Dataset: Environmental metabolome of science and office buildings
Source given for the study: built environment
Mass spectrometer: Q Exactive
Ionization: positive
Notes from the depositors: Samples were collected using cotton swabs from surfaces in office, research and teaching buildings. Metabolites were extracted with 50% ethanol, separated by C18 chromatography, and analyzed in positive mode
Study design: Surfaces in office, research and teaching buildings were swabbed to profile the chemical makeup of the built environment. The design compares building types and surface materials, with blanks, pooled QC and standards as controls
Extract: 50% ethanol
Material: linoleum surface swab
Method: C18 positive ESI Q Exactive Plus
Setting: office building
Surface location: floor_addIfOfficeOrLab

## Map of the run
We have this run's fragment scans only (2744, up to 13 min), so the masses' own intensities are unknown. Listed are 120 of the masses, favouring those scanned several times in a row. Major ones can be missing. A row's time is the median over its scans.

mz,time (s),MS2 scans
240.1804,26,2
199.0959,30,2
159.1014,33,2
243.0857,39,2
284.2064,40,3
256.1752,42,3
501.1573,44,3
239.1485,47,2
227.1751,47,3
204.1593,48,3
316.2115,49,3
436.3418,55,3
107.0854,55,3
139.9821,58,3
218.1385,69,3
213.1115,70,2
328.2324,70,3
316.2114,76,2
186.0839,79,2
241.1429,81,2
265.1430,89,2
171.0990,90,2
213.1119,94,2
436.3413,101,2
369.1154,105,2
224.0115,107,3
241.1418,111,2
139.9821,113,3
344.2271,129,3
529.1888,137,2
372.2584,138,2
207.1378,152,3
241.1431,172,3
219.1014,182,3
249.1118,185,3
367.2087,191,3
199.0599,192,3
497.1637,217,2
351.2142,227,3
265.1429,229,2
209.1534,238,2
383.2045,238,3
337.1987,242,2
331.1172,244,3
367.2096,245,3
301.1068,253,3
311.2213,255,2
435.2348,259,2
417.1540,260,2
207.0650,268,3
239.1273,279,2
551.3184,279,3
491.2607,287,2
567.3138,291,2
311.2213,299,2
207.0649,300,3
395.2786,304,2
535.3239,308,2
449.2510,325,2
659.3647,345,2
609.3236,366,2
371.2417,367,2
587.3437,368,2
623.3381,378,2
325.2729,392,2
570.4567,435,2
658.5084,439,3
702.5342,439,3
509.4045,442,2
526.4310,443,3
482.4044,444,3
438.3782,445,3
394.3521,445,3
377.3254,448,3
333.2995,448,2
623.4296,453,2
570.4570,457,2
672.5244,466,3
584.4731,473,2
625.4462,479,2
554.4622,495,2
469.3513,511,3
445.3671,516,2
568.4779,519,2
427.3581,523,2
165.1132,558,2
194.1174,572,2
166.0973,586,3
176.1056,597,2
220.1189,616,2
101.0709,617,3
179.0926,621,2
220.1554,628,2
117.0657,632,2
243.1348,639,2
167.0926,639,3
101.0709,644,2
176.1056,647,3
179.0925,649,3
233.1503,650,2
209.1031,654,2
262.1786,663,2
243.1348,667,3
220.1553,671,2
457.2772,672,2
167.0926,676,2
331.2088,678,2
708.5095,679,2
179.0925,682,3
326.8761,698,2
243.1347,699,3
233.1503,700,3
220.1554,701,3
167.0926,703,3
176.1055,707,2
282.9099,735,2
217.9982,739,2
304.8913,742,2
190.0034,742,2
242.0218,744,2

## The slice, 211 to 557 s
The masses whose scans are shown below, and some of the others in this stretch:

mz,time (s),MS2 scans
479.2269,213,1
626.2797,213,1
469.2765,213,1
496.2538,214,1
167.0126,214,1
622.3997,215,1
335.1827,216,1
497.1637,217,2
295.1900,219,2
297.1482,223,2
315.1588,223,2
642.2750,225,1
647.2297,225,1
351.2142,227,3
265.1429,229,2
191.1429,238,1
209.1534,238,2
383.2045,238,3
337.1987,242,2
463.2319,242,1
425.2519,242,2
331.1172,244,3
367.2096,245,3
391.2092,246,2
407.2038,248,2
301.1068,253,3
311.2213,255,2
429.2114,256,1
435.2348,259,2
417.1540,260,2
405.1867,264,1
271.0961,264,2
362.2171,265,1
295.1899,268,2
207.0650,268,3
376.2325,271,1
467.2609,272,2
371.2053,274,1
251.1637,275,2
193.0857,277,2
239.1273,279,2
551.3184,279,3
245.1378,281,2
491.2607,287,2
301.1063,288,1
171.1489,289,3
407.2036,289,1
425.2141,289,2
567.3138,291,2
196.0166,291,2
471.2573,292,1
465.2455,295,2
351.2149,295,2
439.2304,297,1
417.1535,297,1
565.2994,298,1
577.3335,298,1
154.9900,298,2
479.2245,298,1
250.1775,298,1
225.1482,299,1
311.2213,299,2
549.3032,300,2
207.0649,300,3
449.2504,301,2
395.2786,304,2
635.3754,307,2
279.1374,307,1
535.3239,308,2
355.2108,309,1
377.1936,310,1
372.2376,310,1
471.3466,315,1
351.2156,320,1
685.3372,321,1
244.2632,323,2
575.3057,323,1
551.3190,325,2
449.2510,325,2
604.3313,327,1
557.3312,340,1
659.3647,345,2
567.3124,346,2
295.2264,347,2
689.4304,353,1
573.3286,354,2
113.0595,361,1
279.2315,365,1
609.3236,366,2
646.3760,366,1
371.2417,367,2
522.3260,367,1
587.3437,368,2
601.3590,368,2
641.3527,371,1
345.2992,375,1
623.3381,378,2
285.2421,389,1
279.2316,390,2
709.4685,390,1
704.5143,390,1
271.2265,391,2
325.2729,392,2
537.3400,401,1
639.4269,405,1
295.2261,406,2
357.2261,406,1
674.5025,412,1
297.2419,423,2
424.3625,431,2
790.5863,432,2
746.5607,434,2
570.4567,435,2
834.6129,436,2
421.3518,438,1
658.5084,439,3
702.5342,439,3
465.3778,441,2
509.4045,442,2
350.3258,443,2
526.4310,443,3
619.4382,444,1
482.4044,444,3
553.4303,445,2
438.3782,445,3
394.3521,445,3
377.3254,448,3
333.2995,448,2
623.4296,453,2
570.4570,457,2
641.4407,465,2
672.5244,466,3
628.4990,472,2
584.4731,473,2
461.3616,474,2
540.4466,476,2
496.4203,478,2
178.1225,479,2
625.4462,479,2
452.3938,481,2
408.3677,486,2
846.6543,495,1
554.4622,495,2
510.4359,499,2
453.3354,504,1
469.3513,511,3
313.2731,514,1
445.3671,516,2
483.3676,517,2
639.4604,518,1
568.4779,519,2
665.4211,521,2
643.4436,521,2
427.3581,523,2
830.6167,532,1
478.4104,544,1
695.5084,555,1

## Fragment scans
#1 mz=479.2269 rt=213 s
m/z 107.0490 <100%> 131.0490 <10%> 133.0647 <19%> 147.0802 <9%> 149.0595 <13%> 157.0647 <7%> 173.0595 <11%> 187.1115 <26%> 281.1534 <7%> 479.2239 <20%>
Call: Tentatively OCC1OC(OC(CCc2ccc(O)cc2)CC(O)CCc2ccc(O)cc2)C(O)C(O)C1O or a related isomer (C25H34O9, [M+H]+).
Assigned peaks: m/z 479.2239 precursor; m/z 281.1534 C19H21O2+ loss of C6H14O7; m/z 187.1115 C13H15O+; m/z 173.0595 C11H9O2+; m/z 157.0647 C11H9O+; m/z 149.0595 C9H9O2+; m/z 147.0802 C10H11O+; m/z 133.0647 C9H9O+; m/z 131.0490 C9H7O+; m/z 107.0490 C7H7O+

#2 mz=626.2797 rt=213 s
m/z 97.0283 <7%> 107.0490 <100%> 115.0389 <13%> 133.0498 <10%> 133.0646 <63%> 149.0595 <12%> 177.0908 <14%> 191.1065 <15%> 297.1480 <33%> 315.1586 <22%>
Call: C30H44NO13+; most likely C30H40O13 as [M+NH4]+. No structure assigned. Class: Diarylheptanoids.
Structure candidates for C30H40O13 [M+NH4]+, most likely first: O=C(CCc1ccc(O)cc1)CC(CCc1ccc(O)cc1)OC1OC(CO)C(O)C(O)C1OC1OCC(O)(CO)C1O (5%); O=C(CCc1ccc(O)cc1)CC(CCc1ccc(O)cc1)OC1OC(COC2OC(CO)C(O)C2O)C(O)C(O)C1O (4%); O=C(CCc1ccc(O)cc1)CC(CCc1ccc(O)cc1)OC1OC(COC2OCC(O)(CO)C2O)C(O)C(O)C1O (4%); O=C(CCc1ccc(O)cc1)CC(CCc1ccc(O)cc1)OC1OCC(O)C(OC2OC(CO)C(O)C(O)C2O)C1O (3%); other (84%)
Assigned peaks: m/z 315.1586 C19H23O4+; m/z 297.1480 C19H21O3+; m/z 191.1065 C12H15O2+; m/z 177.0908 C11H13O2+; m/z 149.0595 C9H9O2+; m/z 133.0646 C9H9O+; m/z 133.0498 C5H9O4+; m/z 115.0389 C5H7O3+; m/z 107.0490 C7H7O+; m/z 97.0283 C5H5O2+

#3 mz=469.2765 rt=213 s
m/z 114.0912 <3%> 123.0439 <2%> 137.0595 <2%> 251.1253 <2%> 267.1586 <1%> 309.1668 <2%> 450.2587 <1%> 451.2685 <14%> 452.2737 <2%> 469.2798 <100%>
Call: Low-mass fragments fit 123.0439 C7H7O2+, 114.0912 C6H12NO+. Formula: undetermined. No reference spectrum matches.

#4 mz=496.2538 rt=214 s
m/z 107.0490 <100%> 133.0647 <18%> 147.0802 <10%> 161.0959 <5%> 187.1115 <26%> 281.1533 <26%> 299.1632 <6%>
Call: Elutes with scan 1, and together they fit one molecule, C25H34O9, as [M+H]+ there and [M+NH4]+ here. Tentatively OCC1OC(OC(CCc2ccc(O)cc2)CC(O)CCc2ccc(O)cc2)C(O)C(O)C1O or a related isomer (C25H34O9, [M+NH4]+).
Assigned peaks: m/z 299.1632 C19H23O3+ loss of C6H15NO6; m/z 187.1115 C13H15O+; m/z 161.0959 C11H13O+; m/z 147.0802 C10H11O+; m/z 133.0647 C9H9O+; m/z 107.0490 C7H7O+

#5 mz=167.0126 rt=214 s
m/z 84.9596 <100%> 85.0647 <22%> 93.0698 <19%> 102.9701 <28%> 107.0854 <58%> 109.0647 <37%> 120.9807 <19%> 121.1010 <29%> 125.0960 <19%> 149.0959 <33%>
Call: Reads as inorganic or metal-containing ion. A better scan would help confirm this.

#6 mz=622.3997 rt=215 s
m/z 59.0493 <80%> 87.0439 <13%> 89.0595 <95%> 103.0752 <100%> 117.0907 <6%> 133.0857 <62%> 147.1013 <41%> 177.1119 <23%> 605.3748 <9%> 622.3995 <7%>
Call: Tentatively COCCOCCOCCOCCOCCOCCOCCOCCOCCOCCOCCOCCOCCO (C27H56O14, [M+NH4]+). Class: Organooxygen compounds.
Structure candidates for C27H56O14 [M+NH4]+, most likely first: COCCOCCOCCOCCOCCOCCOCCOCCOCCOCCOCCOCCOCCO (65%); other (35%)
Assigned peaks: m/z 622.3995 precursor; m/z 605.3748 C27H57O14+ loss of NH3; m/z 177.1119 C8H17O4+; m/z 147.1013 C7H15O3+; m/z 133.0857 C6H13O3+; m/z 117.0907 C6H13O2+; m/z 103.0752 C5H11O2+; m/z 89.0595 C4H9O2+; m/z 87.0439 C4H7O2+; m/z 59.0493 C3H7O+

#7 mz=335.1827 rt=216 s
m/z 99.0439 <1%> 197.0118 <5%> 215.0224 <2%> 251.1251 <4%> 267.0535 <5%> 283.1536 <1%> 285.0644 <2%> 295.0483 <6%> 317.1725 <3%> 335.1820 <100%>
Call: C17H28NaO5+; most likely C17H28O5 as [M+Na]+. No structure assigned.

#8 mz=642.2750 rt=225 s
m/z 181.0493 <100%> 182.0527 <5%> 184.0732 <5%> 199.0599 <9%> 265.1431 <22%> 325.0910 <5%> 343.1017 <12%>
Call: Tentatively COc1cc(C(=O)OCC2OC(OC3CC4(C)COC(C)(C3)C4(O)C=CC(C)=CC(=O)O)C(O)C(O)C2O)cc(OC)c1O or a related isomer (C30H40O14, [M+NH4]+).
Assigned peaks: m/z 343.1017 C15H19O9+; m/z 325.0910 C15H17O8+; m/z 265.1431 C15H21O4+; m/z 199.0599 C9H11O5+; m/z 181.0493 C9H9O4+

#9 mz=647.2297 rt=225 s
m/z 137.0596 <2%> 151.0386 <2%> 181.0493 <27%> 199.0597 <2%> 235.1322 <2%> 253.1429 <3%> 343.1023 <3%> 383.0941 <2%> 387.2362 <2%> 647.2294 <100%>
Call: Elutes with scan 8, and together they fit one molecule, C30H40O14, as [M+NH4]+ there and [M+Na]+ here. The ion is then C30H40NaO14+.
Structure candidates for C30H40O14 [M+Na]+, most likely first: COc1cc(C(=O)OCC2OC(OC3CC4(C)COC(C)(C3)C4(O)C=CC(C)=CC(=O)O)C(O)C(O)C2O)cc(OC)c1O (40%); other (60%)
Assigned peaks: m/z 647.2294 precursor; m/z 387.2362 C20H35O7+; m/z 383.0941 C15H20NaO10+; m/z 343.1023 C15H19O9+; m/z 253.1429 C14H21O4+; m/z 235.1322 C14H19O3+; m/z 199.0597 C9H11O5+; m/z 181.0493 C9H9O4+; m/z 151.0386 C8H7O3+; m/z 137.0596 C8H9O2+

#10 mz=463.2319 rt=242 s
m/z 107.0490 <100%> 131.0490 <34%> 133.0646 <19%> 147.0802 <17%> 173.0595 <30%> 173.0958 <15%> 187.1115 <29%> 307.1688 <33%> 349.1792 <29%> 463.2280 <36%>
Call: C25H35O8+; most likely C25H34O8 as [M+H]+. No structure assigned.
Structure candidates for C25H34O8 [M+H]+, most likely first: OCC1OC(OC(CCCCc2ccc(O)cc2)CCc2ccc(O)cc2)C(O)C(O)C1O (10%); other (90%)
Assigned peaks: m/z 463.2280 precursor; m/z 349.1792 C23H25O3+; m/z 187.1115 C13H15O+; m/z 173.0958 C12H13O+; m/z 173.0595 C11H9O2+; m/z 147.0802 C10H11O+; m/z 133.0646 C9H9O+; m/z 131.0490 C9H7O+; m/z 107.0490 C7H7O+

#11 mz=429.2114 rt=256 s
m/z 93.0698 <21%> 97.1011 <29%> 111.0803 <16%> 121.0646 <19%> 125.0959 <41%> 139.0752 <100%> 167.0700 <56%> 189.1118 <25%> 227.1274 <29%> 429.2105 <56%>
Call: Ion formula C21H33O9+; adduct and structure open.
Assigned peaks: m/z 429.2105 precursor; m/z 227.1274 C12H19O4+; m/z 189.1118 C9H17O4+; m/z 167.0700 C9H11O3+; m/z 139.0752 C8H11O2+; m/z 125.0959 C8H13O+; m/z 121.0646 C8H9O+; m/z 111.0803 C7H11O+; m/z 97.1011 C7H13+; m/z 93.0698 C7H9+

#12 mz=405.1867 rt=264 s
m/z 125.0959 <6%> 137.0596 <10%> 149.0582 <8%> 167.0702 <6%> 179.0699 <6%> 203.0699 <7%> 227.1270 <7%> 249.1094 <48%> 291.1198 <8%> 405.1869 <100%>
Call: C20H30NaO7+; most likely C20H30O7 as [M+Na]+. No structure assigned.
Structure candidates for C20H30O7 [M+Na]+, most likely first: Botcinin I, CCCCC(=O)C=CC(=O)OC1C(C)OC2(C)C(O)C(C)C(=O)OC2C1C (32%); other (68%)
Assigned peaks: m/z 405.1869 precursor; m/z 291.1198 C14H20NaO5+ loss of C6H10O2; m/z 249.1094 C12H18NaO4+ loss of C8H12O3; m/z 227.1270 C12H19O4+ loss of C8H11NaO3; m/z 203.0699 C12H11O3+; m/z 179.0699 C10H11O3+; m/z 167.0702 C9H11O3+; m/z 137.0596 C8H9O2+; m/z 125.0959 C8H13O+

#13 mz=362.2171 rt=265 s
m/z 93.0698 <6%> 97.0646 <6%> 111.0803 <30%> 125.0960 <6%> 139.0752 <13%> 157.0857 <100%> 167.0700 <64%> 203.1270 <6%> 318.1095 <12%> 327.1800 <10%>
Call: C17H32NO7+; most likely C17H28O7 as [M+NH4]+. No structure assigned.
Structure candidates for C17H28O7 [M+NH4]+, most likely first: Monic acid A, CC(=CC(=O)O)CC1OCC(CC2OC2C(C)C(C)O)C(O)C1O (28%); other (72%)
Assigned peaks: m/z 327.1800 C17H27O6+ loss of H2O + NH3; m/z 203.1270 C10H19O4+ loss of C7H13NO3; m/z 167.0700 C9H11O3+; m/z 157.0857 C8H13O3+; m/z 139.0752 C8H11O2+; m/z 125.0960 C8H13O+; m/z 111.0803 C7H11O+; m/z 97.0646 C6H9O+; m/z 93.0698 C7H9+

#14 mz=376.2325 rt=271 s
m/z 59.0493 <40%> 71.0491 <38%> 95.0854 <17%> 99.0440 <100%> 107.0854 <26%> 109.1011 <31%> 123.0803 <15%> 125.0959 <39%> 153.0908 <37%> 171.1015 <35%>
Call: C18H34NO7+; most likely C18H30O7 as [M+NH4]+. No structure assigned.
Assigned peaks: m/z 171.1015 C9H15O3+; m/z 153.0908 C9H13O2+; m/z 125.0959 C8H13O+; m/z 123.0803 C8H11O+; m/z 109.1011 C8H13+; m/z 107.0854 C8H11+; m/z 99.0440 C5H7O2+; m/z 95.0854 C7H11+; m/z 71.0491 C4H7O+; m/z 59.0493 C3H7O+

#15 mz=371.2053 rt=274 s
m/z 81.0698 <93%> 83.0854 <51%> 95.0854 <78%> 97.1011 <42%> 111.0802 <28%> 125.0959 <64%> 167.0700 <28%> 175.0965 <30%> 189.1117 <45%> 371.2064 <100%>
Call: Precursor ion composition C19H31O7+; no structure assigned.
Assigned peaks: m/z 371.2064 precursor; m/z 189.1117 C9H17O4+ loss of C10H14O3; m/z 175.0965 C8H15O4+ loss of C11H16O3; m/z 167.0700 C9H11O3+; m/z 125.0959 C8H13O+; m/z 111.0802 C7H11O+; m/z 97.1011 C7H13+; m/z 95.0854 C7H11+; m/z 83.0854 C6H11+; m/z 81.0698 C6H9+

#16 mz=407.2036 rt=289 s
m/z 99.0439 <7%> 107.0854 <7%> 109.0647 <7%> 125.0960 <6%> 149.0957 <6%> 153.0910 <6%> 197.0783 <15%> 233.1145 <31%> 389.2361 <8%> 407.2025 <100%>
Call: C20H32NaO7+; most likely C20H32O7 as [M+Na]+. No structure assigned.
Structure candidates for C20H32O7 [M+Na]+, most likely first: CCC1CC(C)C(=O)C=CC=CC(O)C(C)OC(=O)CC(O)C(OC)C1O (10%); CCC1C(O)C(C)C(=O)C=CC=CCC(C)OC(=O)CC(O)C(OC)C1O (8%); other (82%)
Assigned peaks: m/z 407.2025 precursor; m/z 233.1145 C12H18NaO3+ loss of C8H14O4; m/z 197.0783 C8H14NaO4+; m/z 153.0910 C9H13O2+; m/z 149.0957 C10H13O+; m/z 125.0960 C8H13O+; m/z 109.0647 C7H9O+; m/z 107.0854 C8H11+; m/z 99.0439 C5H7O2+

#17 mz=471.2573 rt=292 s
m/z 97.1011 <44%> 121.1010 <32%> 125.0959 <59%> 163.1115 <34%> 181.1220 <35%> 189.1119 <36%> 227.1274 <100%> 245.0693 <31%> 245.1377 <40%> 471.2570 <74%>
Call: C24H39O9+; most likely C24H38O9 as [M+H]+. No structure assigned.
Assigned peaks: m/z 471.2570 precursor; m/z 245.1377 C12H21O5+; m/z 227.1274 C12H19O4+; m/z 189.1119 C9H17O4+; m/z 181.1220 C11H17O2+; m/z 163.1115 C11H15O+; m/z 125.0959 C8H13O+; m/z 121.1010 C9H13+; m/z 97.1011 C7H13+

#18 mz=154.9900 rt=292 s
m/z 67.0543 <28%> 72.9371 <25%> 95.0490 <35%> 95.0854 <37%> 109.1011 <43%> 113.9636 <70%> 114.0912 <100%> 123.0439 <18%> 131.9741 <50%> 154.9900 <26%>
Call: Reads as iron adduct ion (FeC4H7N2O+). A better scan would help confirm this.

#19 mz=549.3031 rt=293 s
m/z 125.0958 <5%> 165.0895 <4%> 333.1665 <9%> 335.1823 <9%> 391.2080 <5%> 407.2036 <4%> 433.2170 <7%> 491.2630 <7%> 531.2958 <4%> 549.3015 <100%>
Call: Low-mass fragments fit 125.0958 C8H13O+. Formula: undetermined. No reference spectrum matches.

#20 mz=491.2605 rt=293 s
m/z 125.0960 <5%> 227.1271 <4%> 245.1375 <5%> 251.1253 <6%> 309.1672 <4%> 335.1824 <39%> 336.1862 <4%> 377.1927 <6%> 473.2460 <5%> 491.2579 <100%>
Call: Low-mass fragments fit 125.0960 C8H13O+. Formula: undetermined. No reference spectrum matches.

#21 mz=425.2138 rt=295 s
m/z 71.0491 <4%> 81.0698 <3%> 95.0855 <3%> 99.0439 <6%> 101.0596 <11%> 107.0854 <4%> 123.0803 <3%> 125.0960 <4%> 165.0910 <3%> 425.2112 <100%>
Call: Low-mass fragments fit 165.0910 C10H13O2+, 125.0960 C8H13O+, 123.0803 C8H11O+, 107.0854 C8H11+, 101.0596 C5H9O2+, 99.0439 C5H7O2+, 95.0855 C7H11+, 81.0698 C6H9+, 71.0491 C4H7O+. Ranked ion formulas (unconfirmed): C26H33O3S+ 0.27; C20H34NaO8+ 0.16. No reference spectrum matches.

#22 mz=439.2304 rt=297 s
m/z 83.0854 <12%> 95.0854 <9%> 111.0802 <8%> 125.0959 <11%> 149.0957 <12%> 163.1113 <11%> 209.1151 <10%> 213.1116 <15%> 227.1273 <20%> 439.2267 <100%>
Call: Low-mass fragments fit 163.1113 C11H15O+, 149.0957 C10H13O+, 125.0959 C8H13O+, 111.0802 C7H11O+, 95.0854 C7H11+, 83.0854 C6H11+. Ranked ion formulas (unconfirmed): C21H36NaO8+ 0.11. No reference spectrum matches.

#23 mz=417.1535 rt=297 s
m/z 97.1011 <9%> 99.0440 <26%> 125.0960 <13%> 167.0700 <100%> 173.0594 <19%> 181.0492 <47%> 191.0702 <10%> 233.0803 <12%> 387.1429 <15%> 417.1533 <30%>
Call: C22H25O8+; most likely C22H24O8 as [M+H]+. No structure assigned.
Structure candidates, most likely first: COc1cc(C2OCC3C(c4cc(OC)c5c(c4)OCO5)OCC23)cc(OC)c1O as [M+H]+ (7%); COc1cc(C2OCC3C(c4cc(OC)c(O)c(OC)c4)OCC23)cc(C=O)c1O as [M+H]+ (4%); Ciwujiatone, COc1cc(C(=O)C2COC(c3cc(OC)c(O)c(OC)c3)C2CO)cc(OC)c1O as [M+H-H2O]+ (4%); 1-Acetoxypinoresinol, COc1cc(C2OCC3(OC(C)=O)C(c4ccc(O)c(OC)c4)OCC23)ccc1O as [M+H]+ (4%); other (81%)
Assigned peaks: m/z 417.1533 precursor; m/z 387.1429 C21H23O7+ loss of CH2O; m/z 233.0803 C13H13O4+ loss of C9H12O4; m/z 191.0702 C11H11O3+; m/z 181.0492 C9H9O4+; m/z 173.0594 C11H9O2+; m/z 167.0700 C9H11O3+; m/z 125.0960 C8H13O+; m/z 99.0440 C5H7O2+; m/z 97.1011 C7H13+

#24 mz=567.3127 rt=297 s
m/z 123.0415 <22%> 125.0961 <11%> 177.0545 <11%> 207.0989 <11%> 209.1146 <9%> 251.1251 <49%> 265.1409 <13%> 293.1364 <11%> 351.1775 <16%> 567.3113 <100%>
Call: Tentative composition C28H48NaO10+. This spectrum alone may not be enough to confirm it.
Assigned peaks: m/z 567.3113 precursor; m/z 351.1775 C17H28NaO6+; m/z 293.1364 C14H22NaO5+; m/z 265.1409 C13H22NaO4+; m/z 251.1251 C12H20NaO4+; m/z 209.1146 C10H18NaO3+; m/z 207.0989 C10H16NaO3+; m/z 177.0545 C10H9O3+; m/z 125.0961 C8H13O+; m/z 123.0415 C5H8NaO2+

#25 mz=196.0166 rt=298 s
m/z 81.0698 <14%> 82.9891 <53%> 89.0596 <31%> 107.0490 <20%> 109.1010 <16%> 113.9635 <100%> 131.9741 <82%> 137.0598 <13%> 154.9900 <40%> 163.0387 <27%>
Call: Reads as iron adduct ion (FeC6H10N3O+).

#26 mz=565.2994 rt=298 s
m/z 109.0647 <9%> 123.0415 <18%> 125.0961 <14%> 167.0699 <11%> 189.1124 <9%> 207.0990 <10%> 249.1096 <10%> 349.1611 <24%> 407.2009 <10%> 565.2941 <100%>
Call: Tentative composition C30H45O10+. This spectrum alone may not be enough to confirm it.
Assigned peaks: m/z 565.2941 precursor; m/z 189.1124 C9H17O4+; m/z 167.0699 C9H11O3+; m/z 125.0961 C8H13O+; m/z 109.0647 C7H9O+

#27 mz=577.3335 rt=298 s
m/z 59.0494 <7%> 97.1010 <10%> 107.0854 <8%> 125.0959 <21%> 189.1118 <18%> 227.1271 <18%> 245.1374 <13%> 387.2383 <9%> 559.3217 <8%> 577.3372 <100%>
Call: Tentative composition C30H50NaO9+. A better scan would help confirm this.
Assigned peaks: m/z 577.3372 precursor; m/z 559.3217 C30H48NaO8+ loss of H2O; m/z 387.2383 C20H35O7+ loss of C10H15NaO2; m/z 245.1374 C12H21O5+; m/z 227.1271 C12H19O4+; m/z 189.1118 C9H17O4+; m/z 125.0959 C8H13O+; m/z 107.0854 C8H11+; m/z 97.1010 C7H13+; m/z 59.0494 C3H7O+

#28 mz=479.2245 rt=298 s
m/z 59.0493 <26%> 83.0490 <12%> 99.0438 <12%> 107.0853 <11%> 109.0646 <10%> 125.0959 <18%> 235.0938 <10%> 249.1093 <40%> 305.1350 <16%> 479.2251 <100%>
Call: C23H36NaO9+; most likely C23H36O9 as [M+Na]+. No structure assigned. A better scan would help confirm this.
Assigned peaks: m/z 479.2251 precursor; m/z 305.1350 C15H22NaO5+ loss of C8H14O4; m/z 249.1093 C12H18NaO4+; m/z 235.0938 C11H16NaO4+; m/z 125.0959 C8H13O+; m/z 109.0646 C7H9O+; m/z 107.0853 C8H11+; m/z 99.0438 C5H7O2+; m/z 83.0490 C5H7O+; m/z 59.0493 C3H7O+

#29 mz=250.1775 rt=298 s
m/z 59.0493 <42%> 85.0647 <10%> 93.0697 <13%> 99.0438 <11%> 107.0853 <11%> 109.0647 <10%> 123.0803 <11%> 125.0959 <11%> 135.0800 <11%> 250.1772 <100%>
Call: Tentatively 13-aminotridec-8-enoic acid, NCCCCC=CCCCCCCC(=O)O or a related isomer (C13H25NO2, [M+Na]+). Class: Fatty Acyls. Another ion of the same compound would help confirm this.
Assigned peaks: m/z 250.1772 precursor; m/z 135.0800 C9H11O+; m/z 125.0959 C8H13O+ loss of C5H12NNaO; m/z 123.0803 C8H11O+; m/z 109.0647 C7H9O+; m/z 107.0853 C8H11+; m/z 99.0438 C5H7O2+ loss of C8H18NNa; m/z 93.0697 C7H9+; m/z 85.0647 C5H9O+ loss of C8H16NNaO; m/z 59.0493 C3H7O+ loss of C10H18NNaO

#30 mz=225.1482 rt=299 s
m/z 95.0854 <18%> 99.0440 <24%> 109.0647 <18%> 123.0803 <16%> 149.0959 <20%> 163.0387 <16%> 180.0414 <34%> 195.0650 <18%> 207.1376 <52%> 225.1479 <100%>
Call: C13H21O3+; most likely C13H20O3 as [M+H]+. No structure assigned.
Assigned peaks: m/z 225.1479 precursor; m/z 207.1376 C13H19O2+ loss of H2O; m/z 149.0959 C10H13O+ loss of C3H8O2; m/z 123.0803 C8H11O+ loss of C5H10O2; m/z 109.0647 C7H9O+ loss of C6H12O2; m/z 99.0440 C5H7O2+ loss of C8H14O; m/z 95.0854 C7H11+ loss of C6H10O3

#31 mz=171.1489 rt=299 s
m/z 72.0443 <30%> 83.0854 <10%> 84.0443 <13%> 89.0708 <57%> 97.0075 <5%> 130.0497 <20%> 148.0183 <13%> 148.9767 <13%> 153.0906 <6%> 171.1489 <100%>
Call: C9H19N2O+; most likely C9H18N2O as [M+H]+. No structure assigned.
Structure candidates for C9H18N2O [M+H]+, most likely first: 3-Cyclohexyl-1,1-dimethylurea, CN(C)C(=O)NC1CCCCC1 (14%); other (86%)
Assigned peaks: m/z 171.1489 precursor; m/z 89.0708 C3H9N2O+ loss of C6H10; m/z 84.0443 C4H6NO+ loss of C5H13N; m/z 83.0854 C6H11+ loss of C3H8N2O; m/z 72.0443 C3H6NO+ loss of C6H13N

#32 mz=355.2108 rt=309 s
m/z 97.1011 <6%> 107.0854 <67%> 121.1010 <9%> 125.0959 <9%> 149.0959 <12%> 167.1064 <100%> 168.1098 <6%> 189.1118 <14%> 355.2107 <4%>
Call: C19H31O6+; most likely C19H30O6 as [M+H]+. No structure assigned.
Assigned peaks: m/z 355.2107 precursor; m/z 189.1118 C9H17O4+ loss of C10H14O2; m/z 167.1064 C10H15O2+ loss of C9H16O4; m/z 149.0959 C10H13O+; m/z 125.0959 C8H13O+; m/z 121.1010 C9H13+; m/z 107.0854 C8H11+; m/z 97.1011 C7H13+

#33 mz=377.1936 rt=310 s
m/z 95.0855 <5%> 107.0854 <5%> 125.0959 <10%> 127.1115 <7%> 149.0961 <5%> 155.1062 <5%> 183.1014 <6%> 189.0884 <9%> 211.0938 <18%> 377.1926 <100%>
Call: Appears at about the same time as scan 32, and the two masses fit one molecule, C19H30O6, as [M+H]+ there and [M+Na]+ here. That would make the ion C19H30NaO6+.
Assigned peaks: m/z 377.1926 precursor; m/z 211.0938 C9H16NaO4+ loss of C10H14O2; m/z 189.0884 C10H14NaO2+ loss of C9H16O4; m/z 183.1014 C10H15O3+ loss of C9H15NaO3; m/z 155.1062 C9H15O2+; m/z 149.0961 C10H13O+; m/z 127.1115 C8H15O+; m/z 125.0959 C8H13O+; m/z 107.0854 C8H11+; m/z 95.0855 C7H11+

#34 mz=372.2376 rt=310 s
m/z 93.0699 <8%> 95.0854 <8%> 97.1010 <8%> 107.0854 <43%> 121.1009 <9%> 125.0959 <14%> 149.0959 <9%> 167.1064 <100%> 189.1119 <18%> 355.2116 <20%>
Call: Appears at about the same time as scan 32, and the two masses fit one molecule, C19H30O6, as [M+H]+ there and [M+NH4]+ here. That would make the ion C19H34NO6+.
Assigned peaks: m/z 355.2116 C19H31O6+ loss of NH3; m/z 189.1119 C9H17O4+ loss of C10H17NO2; m/z 167.1064 C10H15O2+; m/z 149.0959 C10H13O+; m/z 125.0959 C8H13O+; m/z 121.1009 C9H13+; m/z 107.0854 C8H11+; m/z 97.1010 C7H13+; m/z 95.0854 C7H11+; m/z 93.0699 C7H9+

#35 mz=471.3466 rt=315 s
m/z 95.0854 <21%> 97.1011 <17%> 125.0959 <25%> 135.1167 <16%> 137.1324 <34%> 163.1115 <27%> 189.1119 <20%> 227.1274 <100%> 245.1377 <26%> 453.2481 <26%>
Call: Precursor ion composition C30H47O4+; no structure assigned.
Assigned peaks: m/z 227.1274 C12H19O4+; m/z 189.1119 C9H17O4+; m/z 163.1115 C11H15O+; m/z 137.1324 C10H17+; m/z 135.1167 C10H15+; m/z 125.0959 C8H13O+; m/z 97.1011 C7H13+; m/z 95.0854 C7H11+

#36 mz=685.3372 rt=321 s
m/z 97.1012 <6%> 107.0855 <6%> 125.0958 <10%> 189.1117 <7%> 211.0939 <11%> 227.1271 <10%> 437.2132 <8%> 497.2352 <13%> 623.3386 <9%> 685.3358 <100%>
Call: Low-mass fragments fit 125.0958 C8H13O+, 107.0855 C8H11+, 97.1012 C7H13+. Formula: undetermined. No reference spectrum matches.

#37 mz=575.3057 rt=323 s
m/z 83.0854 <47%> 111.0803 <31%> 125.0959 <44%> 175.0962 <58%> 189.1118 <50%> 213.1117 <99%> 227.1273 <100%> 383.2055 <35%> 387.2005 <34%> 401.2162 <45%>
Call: Ion formula C28H47O12+; adduct and structure open. Class: Glycerolipids.
Assigned peaks: m/z 401.2162 C20H33O8+ loss of C8H14O4; m/z 387.2005 C19H31O8+ loss of C9H16O4; m/z 383.2055 C20H31O7+ loss of C8H16O5; m/z 227.1273 C12H19O4+; m/z 213.1117 C11H17O4+; m/z 189.1118 C9H17O4+; m/z 175.0962 C8H15O4+; m/z 125.0959 C8H13O+; m/z 111.0803 C7H11O+; m/z 83.0854 C6H11+

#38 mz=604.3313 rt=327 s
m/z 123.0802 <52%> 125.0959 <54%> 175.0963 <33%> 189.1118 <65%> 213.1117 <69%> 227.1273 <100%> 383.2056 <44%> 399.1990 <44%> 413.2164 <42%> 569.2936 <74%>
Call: Ion formula C29H50NO12+; adduct and structure open. Another ion of the same compound would help confirm this.
Assigned peaks: m/z 569.2936 C29H45O11+ loss of H2O + NH3; m/z 413.2164 C21H33O8+ loss of C8H17NO4; m/z 383.2056 C20H31O7+; m/z 227.1273 C12H19O4+; m/z 213.1117 C11H17O4+; m/z 189.1118 C9H17O4+; m/z 175.0963 C8H15O4+; m/z 125.0959 C8H13O+; m/z 123.0802 C8H11O+

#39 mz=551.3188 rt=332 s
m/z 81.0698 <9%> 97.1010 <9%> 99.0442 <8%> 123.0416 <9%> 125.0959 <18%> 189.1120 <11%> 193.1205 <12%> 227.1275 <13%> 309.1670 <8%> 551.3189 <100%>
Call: Ion formula C28H48NaO9+; adduct and structure open. Another ion of the same compound would help confirm this.
Assigned peaks: m/z 551.3189 precursor; m/z 309.1670 C15H26NaO5+; m/z 227.1275 C12H19O4+; m/z 193.1205 C10H18NaO2+; m/z 189.1120 C9H17O4+; m/z 125.0959 C8H13O+; m/z 123.0416 C5H8NaO2+; m/z 99.0442 C5H7O2+; m/z 97.1010 C7H13+; m/z 81.0698 C6H9+

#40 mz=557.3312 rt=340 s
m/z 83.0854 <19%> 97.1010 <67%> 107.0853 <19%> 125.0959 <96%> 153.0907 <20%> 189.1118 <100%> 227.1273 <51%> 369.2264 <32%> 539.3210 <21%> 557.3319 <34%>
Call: Ion formula C29H49O10+; adduct and structure open.
Assigned peaks: m/z 557.3319 precursor; m/z 539.3210 C29H47O9+ loss of H2O; m/z 369.2264 C20H33O6+ loss of C9H16O4; m/z 227.1273 C12H19O4+; m/z 189.1118 C9H17O4+; m/z 153.0907 C9H13O2+; m/z 125.0959 C8H13O+; m/z 107.0853 C8H11+; m/z 97.1010 C7H13+; m/z 83.0854 C6H11+

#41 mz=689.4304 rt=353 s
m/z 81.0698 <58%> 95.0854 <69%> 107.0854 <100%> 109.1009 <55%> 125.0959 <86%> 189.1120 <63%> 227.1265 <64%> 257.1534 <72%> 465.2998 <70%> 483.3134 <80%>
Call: Low-mass fragments fit 125.0959 C8H13O+, 109.1009 C8H13+, 107.0854 C8H11+, 95.0854 C7H11+, 81.0698 C6H9+. Ranked ion formulas (unconfirmed): C45H57N2O4+ 0.22. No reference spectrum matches.

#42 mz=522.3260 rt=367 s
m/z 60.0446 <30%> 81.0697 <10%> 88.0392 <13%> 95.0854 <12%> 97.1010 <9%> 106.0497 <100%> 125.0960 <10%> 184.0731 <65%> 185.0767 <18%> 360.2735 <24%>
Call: Losses from the precursor: C6H10O5 to 360.2735. Low-mass fragments fit 125.0960 C8H13O+, 106.0497 C3H8NO3+, 97.1010 C7H13+, 95.0854 C7H11+, 88.0392 C3H6NO2+, 81.0697 C6H9+, 60.0446 C2H6NO+. Formula: undetermined. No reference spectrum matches.

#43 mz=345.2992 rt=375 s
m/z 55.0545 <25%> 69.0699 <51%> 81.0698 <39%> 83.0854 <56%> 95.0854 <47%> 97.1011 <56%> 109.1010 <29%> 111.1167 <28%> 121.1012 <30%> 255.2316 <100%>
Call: C20H41O4+; most likely C20H40O4 as [M+H]+. No structure assigned. Class: Fatty Acyls.
Assigned peaks: m/z 255.2316 C16H31O2+ loss of C4H10O2; m/z 121.1012 C9H13+; m/z 111.1167 C8H15+; m/z 109.1010 C8H13+; m/z 97.1011 C7H13+; m/z 95.0854 C7H11+; m/z 83.0854 C6H11+; m/z 81.0698 C6H9+; m/z 69.0699 C5H9+; m/z 55.0545 C4H7+

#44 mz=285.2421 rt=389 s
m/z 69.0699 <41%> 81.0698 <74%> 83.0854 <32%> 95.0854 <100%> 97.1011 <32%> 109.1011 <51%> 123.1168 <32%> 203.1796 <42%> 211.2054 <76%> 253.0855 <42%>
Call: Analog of FA 18:1; mass difference +1.9793, +O -CH2. Formula C17H32O3, [M+H]+. Treat the relationship as a lead only.
Assigned peaks: m/z 123.1168 C9H15+ loss of C8H18O3; m/z 109.1011 C8H13+ loss of C9H20O3; m/z 97.1011 C7H13+ loss of C10H20O3; m/z 95.0854 C7H11+ loss of C10H22O3; m/z 83.0854 C6H11+; m/z 81.0698 C6H9+; m/z 69.0699 C5H9+

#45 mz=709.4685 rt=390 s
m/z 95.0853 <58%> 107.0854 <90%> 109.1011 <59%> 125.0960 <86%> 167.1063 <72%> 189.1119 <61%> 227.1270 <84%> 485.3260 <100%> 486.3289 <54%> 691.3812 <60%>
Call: Low-mass fragments fit 125.0960 C8H13O+, 109.1011 C8H13+, 107.0854 C8H11+, 95.0853 C7H11+. Ranked ion formulas (unconfirmed): C43H65O8+ 0.08. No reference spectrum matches.

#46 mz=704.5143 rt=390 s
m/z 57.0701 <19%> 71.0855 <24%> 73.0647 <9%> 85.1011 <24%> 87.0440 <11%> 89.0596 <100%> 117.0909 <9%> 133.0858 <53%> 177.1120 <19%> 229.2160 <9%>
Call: Tentatively CCCCCCCCCCOCCOCCOCCOCCOCCOCCOCCOCCOCCOCCOCCOCCO or a related isomer (C34H70O13, [M+NH4]+). Class: Organooxygen compounds.
Assigned peaks: m/z 229.2160 C14H29O2+; m/z 177.1120 C8H17O4+; m/z 133.0858 C6H13O3+; m/z 117.0909 C6H13O2+; m/z 89.0596 C4H9O2+; m/z 87.0440 C4H7O2+; m/z 85.1011 C6H13+; m/z 73.0647 C4H9O+; m/z 71.0855 C5H11+; m/z 57.0701 C4H9+

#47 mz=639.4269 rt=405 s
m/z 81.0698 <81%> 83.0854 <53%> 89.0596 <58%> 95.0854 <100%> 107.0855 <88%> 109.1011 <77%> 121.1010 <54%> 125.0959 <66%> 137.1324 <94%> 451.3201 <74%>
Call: Low-mass fragments fit 137.1324 C10H17+, 125.0959 C8H13O+, 121.1010 C9H13+, 109.1011 C8H13+, 107.0855 C8H11+, 95.0854 C7H11+, 89.0596 C4H9O2+, 83.0854 C6H11+, 81.0698 C6H9+. Often a marker: 89.0596 (polyethylene glycol unit); isomers are possible. Formula: undetermined. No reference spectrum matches. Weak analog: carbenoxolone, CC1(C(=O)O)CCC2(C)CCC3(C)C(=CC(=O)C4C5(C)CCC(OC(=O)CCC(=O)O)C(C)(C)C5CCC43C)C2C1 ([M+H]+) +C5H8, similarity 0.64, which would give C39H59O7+.

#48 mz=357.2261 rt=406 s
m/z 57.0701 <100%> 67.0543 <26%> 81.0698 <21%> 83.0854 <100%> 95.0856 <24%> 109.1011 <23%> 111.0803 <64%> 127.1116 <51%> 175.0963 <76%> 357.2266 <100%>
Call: Tentative composition C19H33O6+.
Assigned peaks: m/z 357.2266 precursor; m/z 175.0963 C8H15O4+ loss of C11H18O2; m/z 127.1116 C8H15O+; m/z 111.0803 C7H11O+; m/z 109.1011 C8H13+; m/z 95.0856 C7H11+; m/z 83.0854 C6H11+; m/z 81.0698 C6H9+; m/z 67.0543 C5H7+; m/z 57.0701 C4H9+

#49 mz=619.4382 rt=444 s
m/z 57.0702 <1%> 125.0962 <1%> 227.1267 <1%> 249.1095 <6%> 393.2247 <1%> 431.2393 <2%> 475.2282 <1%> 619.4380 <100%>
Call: C31H64NaO10+; most likely C31H64O10 as [M+Na]+. No structure assigned. Class: Organooxygen compounds. Another ion of the same compound would help confirm this.
Assigned peaks: m/z 619.4380 precursor; m/z 227.1267 C12H19O4+; m/z 125.0962 C8H13O+; m/z 57.0702 C4H9+

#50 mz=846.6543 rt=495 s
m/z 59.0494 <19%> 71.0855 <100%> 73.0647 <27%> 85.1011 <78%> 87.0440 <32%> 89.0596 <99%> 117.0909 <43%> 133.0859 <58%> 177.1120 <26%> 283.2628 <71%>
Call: C43H92NO14+; most likely C43H88O14 as [M+NH4]+. No structure assigned. Class: Organooxygen compounds.
Structure candidates for C43H88O14 [M+NH4]+, most likely first: CCCCCCCCCCCCOCC(C)OCC(C)OCC(C)OCC(C)OCC(C)OCCOCCOCCOCCOCCOCCOCCOCCO (in silico) (14%); other (86%)
Assigned peaks: m/z 283.2628 C18H35O2+; m/z 177.1120 C8H17O4+; m/z 133.0859 C6H13O3+; m/z 117.0909 C6H13O2+; m/z 89.0596 C4H9O2+; m/z 87.0440 C4H7O2+; m/z 85.1011 C6H13+; m/z 73.0647 C4H9O+; m/z 71.0855 C5H11+; m/z 59.0494 C3H7O+

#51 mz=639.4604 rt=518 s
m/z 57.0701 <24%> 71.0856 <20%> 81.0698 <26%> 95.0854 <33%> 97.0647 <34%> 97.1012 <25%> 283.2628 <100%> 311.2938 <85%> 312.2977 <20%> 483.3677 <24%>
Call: Ranked ion formulas (unconfirmed): C40H63O6+ 0.61. Top candidate: [M+H]+ of C40H62O6. Under C40H63O6+: fragment formulas: 483.3677 C28H51O6+, 311.2938 C20H39O2+, 283.2628 C18H35O2+, 97.1012 C7H13+, 97.0647 C6H9O+, 95.0854 C7H11+, 81.0698 C6H9+, 71.0856 C5H11+, 57.0701 C4H9+. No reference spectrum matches.

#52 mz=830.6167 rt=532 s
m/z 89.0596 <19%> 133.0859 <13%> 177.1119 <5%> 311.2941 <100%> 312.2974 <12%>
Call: [M+NH4]+ of C42H84O14; probably CCCCCCCCCCCCCCCCCC(=O)OCCOCCOCCOCCOCCOCCOCCOCCOCCOCCOCCOCCO or a near isomer. Class: Fatty Acyls.
Assigned peaks: m/z 311.2941 C20H39O2+; m/z 177.1119 C8H17O4+; m/z 133.0859 C6H13O3+; m/z 89.0596 C4H9O2+

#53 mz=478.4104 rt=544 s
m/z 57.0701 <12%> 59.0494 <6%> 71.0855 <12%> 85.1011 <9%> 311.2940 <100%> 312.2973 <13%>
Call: Ion formula C26H56NO6+; adduct and structure open. Much of the strong signal is not assigned to this ion.

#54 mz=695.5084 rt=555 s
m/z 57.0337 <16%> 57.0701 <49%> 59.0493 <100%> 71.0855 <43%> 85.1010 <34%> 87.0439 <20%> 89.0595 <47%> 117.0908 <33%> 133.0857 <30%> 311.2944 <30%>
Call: Ranked ion formulas (unconfirmed): C40H71O9+ 0.87. Top candidate: [M+H]+ of C40H70O9. Under C40H71O9+: assigned product ions: 311.2944 C20H39O2+, 117.0908 C6H13O2+, 87.0439 C4H7O2+, 85.1010 C6H13+, 71.0855 C5H11+, 59.0493 C3H7O+, 57.0701 C4H9+, 57.0337 C3H5O+. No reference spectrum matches.

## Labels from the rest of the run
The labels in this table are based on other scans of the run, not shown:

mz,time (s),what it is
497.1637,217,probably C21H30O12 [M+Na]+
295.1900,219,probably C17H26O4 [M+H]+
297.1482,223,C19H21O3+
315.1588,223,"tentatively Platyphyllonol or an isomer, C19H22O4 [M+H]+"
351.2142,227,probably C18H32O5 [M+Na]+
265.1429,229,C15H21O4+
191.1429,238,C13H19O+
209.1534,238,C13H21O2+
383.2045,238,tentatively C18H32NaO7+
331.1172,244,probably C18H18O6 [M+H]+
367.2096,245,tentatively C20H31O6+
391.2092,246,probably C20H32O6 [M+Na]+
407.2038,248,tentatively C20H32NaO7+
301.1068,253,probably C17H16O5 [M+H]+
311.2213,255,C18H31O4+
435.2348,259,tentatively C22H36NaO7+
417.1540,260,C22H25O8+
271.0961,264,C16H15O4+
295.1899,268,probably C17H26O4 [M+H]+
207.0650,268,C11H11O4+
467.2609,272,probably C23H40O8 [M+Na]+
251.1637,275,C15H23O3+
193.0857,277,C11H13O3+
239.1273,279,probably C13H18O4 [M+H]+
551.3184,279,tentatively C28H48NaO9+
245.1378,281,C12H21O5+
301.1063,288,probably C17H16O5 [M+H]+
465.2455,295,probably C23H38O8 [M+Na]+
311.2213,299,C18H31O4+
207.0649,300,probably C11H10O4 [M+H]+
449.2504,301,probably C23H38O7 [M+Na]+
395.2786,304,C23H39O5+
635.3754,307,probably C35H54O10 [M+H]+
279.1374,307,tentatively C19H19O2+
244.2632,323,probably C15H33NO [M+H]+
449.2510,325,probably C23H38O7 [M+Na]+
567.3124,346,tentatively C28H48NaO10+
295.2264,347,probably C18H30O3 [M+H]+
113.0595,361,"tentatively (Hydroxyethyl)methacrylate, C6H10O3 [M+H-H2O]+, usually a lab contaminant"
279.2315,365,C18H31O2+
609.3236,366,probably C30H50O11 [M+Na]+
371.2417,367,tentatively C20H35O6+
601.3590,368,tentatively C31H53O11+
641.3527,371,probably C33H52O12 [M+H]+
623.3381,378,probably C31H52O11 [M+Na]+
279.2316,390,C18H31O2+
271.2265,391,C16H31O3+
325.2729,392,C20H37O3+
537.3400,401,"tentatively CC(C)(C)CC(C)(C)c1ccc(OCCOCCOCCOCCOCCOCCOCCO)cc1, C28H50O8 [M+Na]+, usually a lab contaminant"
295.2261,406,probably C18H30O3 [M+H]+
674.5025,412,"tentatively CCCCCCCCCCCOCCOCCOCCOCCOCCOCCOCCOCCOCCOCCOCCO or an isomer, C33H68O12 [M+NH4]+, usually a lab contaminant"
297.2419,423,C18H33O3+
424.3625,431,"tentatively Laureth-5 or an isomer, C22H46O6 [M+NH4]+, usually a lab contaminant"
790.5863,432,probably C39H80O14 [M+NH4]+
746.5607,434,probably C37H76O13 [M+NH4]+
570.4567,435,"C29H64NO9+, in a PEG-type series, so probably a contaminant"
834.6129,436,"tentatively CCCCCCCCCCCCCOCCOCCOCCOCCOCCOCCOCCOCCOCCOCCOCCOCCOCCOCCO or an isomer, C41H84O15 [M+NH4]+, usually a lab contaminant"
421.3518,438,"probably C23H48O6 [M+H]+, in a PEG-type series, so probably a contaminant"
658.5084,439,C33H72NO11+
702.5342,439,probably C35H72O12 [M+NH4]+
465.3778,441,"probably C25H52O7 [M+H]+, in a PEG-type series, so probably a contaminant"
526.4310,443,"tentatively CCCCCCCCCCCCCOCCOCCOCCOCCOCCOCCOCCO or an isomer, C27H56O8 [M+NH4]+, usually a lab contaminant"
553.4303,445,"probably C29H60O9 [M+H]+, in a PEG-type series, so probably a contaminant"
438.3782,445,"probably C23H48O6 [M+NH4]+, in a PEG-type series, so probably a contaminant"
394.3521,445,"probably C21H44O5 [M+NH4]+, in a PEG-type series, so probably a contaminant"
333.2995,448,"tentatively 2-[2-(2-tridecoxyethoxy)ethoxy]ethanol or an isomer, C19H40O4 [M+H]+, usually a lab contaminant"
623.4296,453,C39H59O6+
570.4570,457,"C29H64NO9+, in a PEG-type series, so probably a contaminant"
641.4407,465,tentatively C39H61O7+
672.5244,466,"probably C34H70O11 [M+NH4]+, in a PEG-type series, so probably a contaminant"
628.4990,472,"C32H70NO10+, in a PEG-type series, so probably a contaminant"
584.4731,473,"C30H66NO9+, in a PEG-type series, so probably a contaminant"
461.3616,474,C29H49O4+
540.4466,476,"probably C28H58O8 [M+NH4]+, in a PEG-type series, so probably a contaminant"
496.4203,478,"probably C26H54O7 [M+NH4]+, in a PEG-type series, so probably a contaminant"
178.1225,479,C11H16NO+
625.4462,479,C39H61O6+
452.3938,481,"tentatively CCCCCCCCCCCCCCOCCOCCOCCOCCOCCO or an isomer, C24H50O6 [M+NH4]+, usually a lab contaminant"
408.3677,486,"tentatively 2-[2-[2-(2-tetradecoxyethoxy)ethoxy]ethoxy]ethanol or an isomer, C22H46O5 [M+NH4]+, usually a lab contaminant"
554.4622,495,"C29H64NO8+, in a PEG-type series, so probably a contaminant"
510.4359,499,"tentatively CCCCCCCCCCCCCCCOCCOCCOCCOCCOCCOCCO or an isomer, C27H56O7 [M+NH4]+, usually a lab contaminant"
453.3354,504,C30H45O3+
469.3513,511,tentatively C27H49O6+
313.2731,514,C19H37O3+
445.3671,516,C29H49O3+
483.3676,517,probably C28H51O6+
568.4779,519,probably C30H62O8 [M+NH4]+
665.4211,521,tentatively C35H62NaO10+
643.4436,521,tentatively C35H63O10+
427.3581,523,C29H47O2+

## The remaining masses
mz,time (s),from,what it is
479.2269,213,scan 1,"tentatively OCC1OC(OC(CCc2ccc(O)cc2)CC(O)CCc2ccc(O)cc2)C(O)C(O)C1O or an isomer, C25H34O9 [M+H]+"
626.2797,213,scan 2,probably C30H40O13 [M+NH4]+
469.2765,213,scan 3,no label
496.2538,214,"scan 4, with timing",probably [M+NH4]+ of the molecule that gives 479.2269 (C25H34O9)
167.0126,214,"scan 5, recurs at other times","probably an inorganic or metal-containing ion (perhaps background, or a peak's tail)"
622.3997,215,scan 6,"tentatively COCCOCCOCCOCCOCCOCCOCCOCCOCCOCCOCCOCCOCCO, C27H56O14 [M+NH4]+, usually a lab contaminant"
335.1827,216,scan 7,probably C17H28O5 [M+Na]+
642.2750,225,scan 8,"tentatively COc1cc(C(=O)OCC2OC(OC3CC4(C)COC(C)(C3)C4(O)C=CC(C)=CC(=O)O)C(O)C(O)C2O)cc(OC)c1O or an isomer, C30H40O14 [M+NH4]+"
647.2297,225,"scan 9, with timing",probably [M+Na]+ of the molecule that gives 642.2750 (C30H40O14)
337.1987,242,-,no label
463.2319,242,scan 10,probably C25H34O8 [M+H]+
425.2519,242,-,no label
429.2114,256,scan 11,C21H33O9+
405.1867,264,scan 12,probably C20H30O7 [M+Na]+
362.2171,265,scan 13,probably C17H28O7 [M+NH4]+
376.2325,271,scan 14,probably C18H30O7 [M+NH4]+
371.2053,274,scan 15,C19H31O7+
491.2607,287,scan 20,no label
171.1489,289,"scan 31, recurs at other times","probably C9H18N2O [M+H]+ (perhaps background, or a peak's tail)"
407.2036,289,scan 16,probably C20H32O7 [M+Na]+
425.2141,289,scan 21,no label
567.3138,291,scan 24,tentatively C28H48NaO10+
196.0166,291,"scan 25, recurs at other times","probably an iron adduct ion (perhaps background, or a peak's tail)"
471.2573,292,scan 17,probably C24H38O9 [M+H]+
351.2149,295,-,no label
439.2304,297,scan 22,no label
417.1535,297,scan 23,probably C22H24O8 [M+H]+
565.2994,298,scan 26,tentatively C30H45O10+
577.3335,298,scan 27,tentatively C30H50NaO9+
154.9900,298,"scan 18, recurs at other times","probably an iron adduct ion (perhaps background, or a peak's tail)"
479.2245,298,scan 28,probably C23H36O9 [M+Na]+
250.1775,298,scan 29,"tentatively 13-aminotridec-8-enoic acid or an isomer, C13H25NO2 [M+Na]+"
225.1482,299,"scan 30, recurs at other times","probably C13H20O3 [M+H]+ (perhaps background, or a peak's tail)"
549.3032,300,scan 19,no label
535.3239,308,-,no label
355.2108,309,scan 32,probably C19H30O6 [M+H]+
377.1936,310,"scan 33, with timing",probably [M+Na]+ of the molecule that gives 355.2108 (C19H30O6)
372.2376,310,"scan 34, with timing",probably [M+NH4]+ of the molecule that gives 355.2108 (C19H30O6)
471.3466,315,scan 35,C30H47O4+
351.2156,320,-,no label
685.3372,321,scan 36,no label
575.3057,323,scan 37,C28H47O12+
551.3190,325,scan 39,probably C28H48NaO9+
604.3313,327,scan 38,probably C29H50NO12+
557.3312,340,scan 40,C29H49O10+
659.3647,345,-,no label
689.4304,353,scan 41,no label
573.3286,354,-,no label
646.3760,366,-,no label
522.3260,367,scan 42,no label
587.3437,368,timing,probably [M+H]+ of the molecule that gives 609.3236 (C30H50O11)
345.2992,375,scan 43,probably C20H40O4 [M+H]+
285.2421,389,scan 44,probably C17H32O3 [M+H]+
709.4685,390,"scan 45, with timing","probably [M+Na]+ of the molecule that gives 704.5143 (C34H70O13), usually a lab contaminant"
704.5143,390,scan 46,"tentatively CCCCCCCCCCOCCOCCOCCOCCOCCOCCOCCOCCOCCOCCOCCOCCO or an isomer, C34H70O13 [M+NH4]+, usually a lab contaminant"
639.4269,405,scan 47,no label
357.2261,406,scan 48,tentatively C19H33O6+
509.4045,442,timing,"probably [M+H]+ of the molecule that gives 526.4310 (tentatively CCCCCCCCCCCCCOCCOCCOCCOCCOCCOCCOCCO or an isomer), usually a lab contaminant"
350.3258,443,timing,"probably [M+NH4]+ of the molecule that gives 333.2995 (tentatively 2-[2-(2-tridecoxyethoxy)ethoxy]ethanol or an isomer), usually a lab contaminant"
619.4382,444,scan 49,probably C31H64O10 [M+Na]+
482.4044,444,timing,"probably [M+NH4]+ of the molecule that gives 465.3778 (C25H52O7), in a PEG-type series, so probably a contaminant"
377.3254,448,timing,"probably [M+H]+ of the molecule that gives 394.3521 (C21H44O5), in a PEG-type series, so probably a contaminant"
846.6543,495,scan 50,probably C43H88O14 [M+NH4]+
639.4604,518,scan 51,no label
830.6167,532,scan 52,"likely CCCCCCCCCCCCCCCCCC(=O)OCCOCCOCCOCCOCCOCCOCCOCCOCCOCCOCCOCCO or an isomer, C42H84O14 [M+NH4]+, usually a lab contaminant"
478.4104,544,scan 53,probably C26H56NO6+ (the spectrum may be mixed)
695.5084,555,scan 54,no label

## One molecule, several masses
- At 213 s, 2 masses probably come from one molecule, tentatively OCC1OC(OC(CCc2ccc(O)cc2)CC(O)CCc2ccc(O)cc2)C(O)C(O)C1O or an isomer (C25H34O9): 479.2269 [M+H]+ and 496.2538 [M+NH4]+.
- At 225 s, 2 masses probably come from one molecule, tentatively COc1cc(C(=O)OCC2OC(OC3CC4(C)COC(C)(C3)C4(O)C=CC(C)=CC(=O)O)C(O)C(O)C2O)cc(OC)c1O or an isomer (C30H40O14): 642.2750 [M+NH4]+ and 647.2297 [M+Na]+.
- At 309 s, 3 masses probably come from one molecule, C19H30O6: 355.2108 [M+H]+, 377.1936 [M+Na]+ and 372.2376 [M+NH4]+.
- At 366 s, 2 masses probably come from one molecule, C30H50O11: 609.3236 [M+Na]+ and 587.3437 [M+H]+.
- At 390 s, 2 masses probably come from one molecule, tentatively CCCCCCCCCCOCCOCCOCCOCCOCCOCCOCCOCCOCCOCCOCCOCCO or an isomer (C34H70O13), usually a lab contaminant: 704.5143 [M+NH4]+ and 709.4685 [M+Na]+.
- At 441 s, 2 masses probably come from one molecule, C25H52O7, in a PEG-type series, so probably a contaminant: 465.3778 [M+H]+ and 482.4044 [M+NH4]+.
- At 443 s, 2 masses probably come from one molecule, tentatively CCCCCCCCCCCCCOCCOCCOCCOCCOCCOCCOCCO or an isomer (C27H56O8), usually a lab contaminant: 526.4310 [M+NH4]+ and 509.4045 [M+H]+.
- At 445 s, 2 masses probably come from one molecule, C21H44O5, in a PEG-type series, so probably a contaminant: 394.3521 [M+NH4]+ and 377.3254 [M+H]+.
- At 448 s, 2 masses probably come from one molecule, tentatively 2-[2-(2-tridecoxyethoxy)ethoxy]ethanol or an isomer (C19H40O4), usually a lab contaminant: 333.2995 [M+H]+ and 350.3258 [M+NH4]+.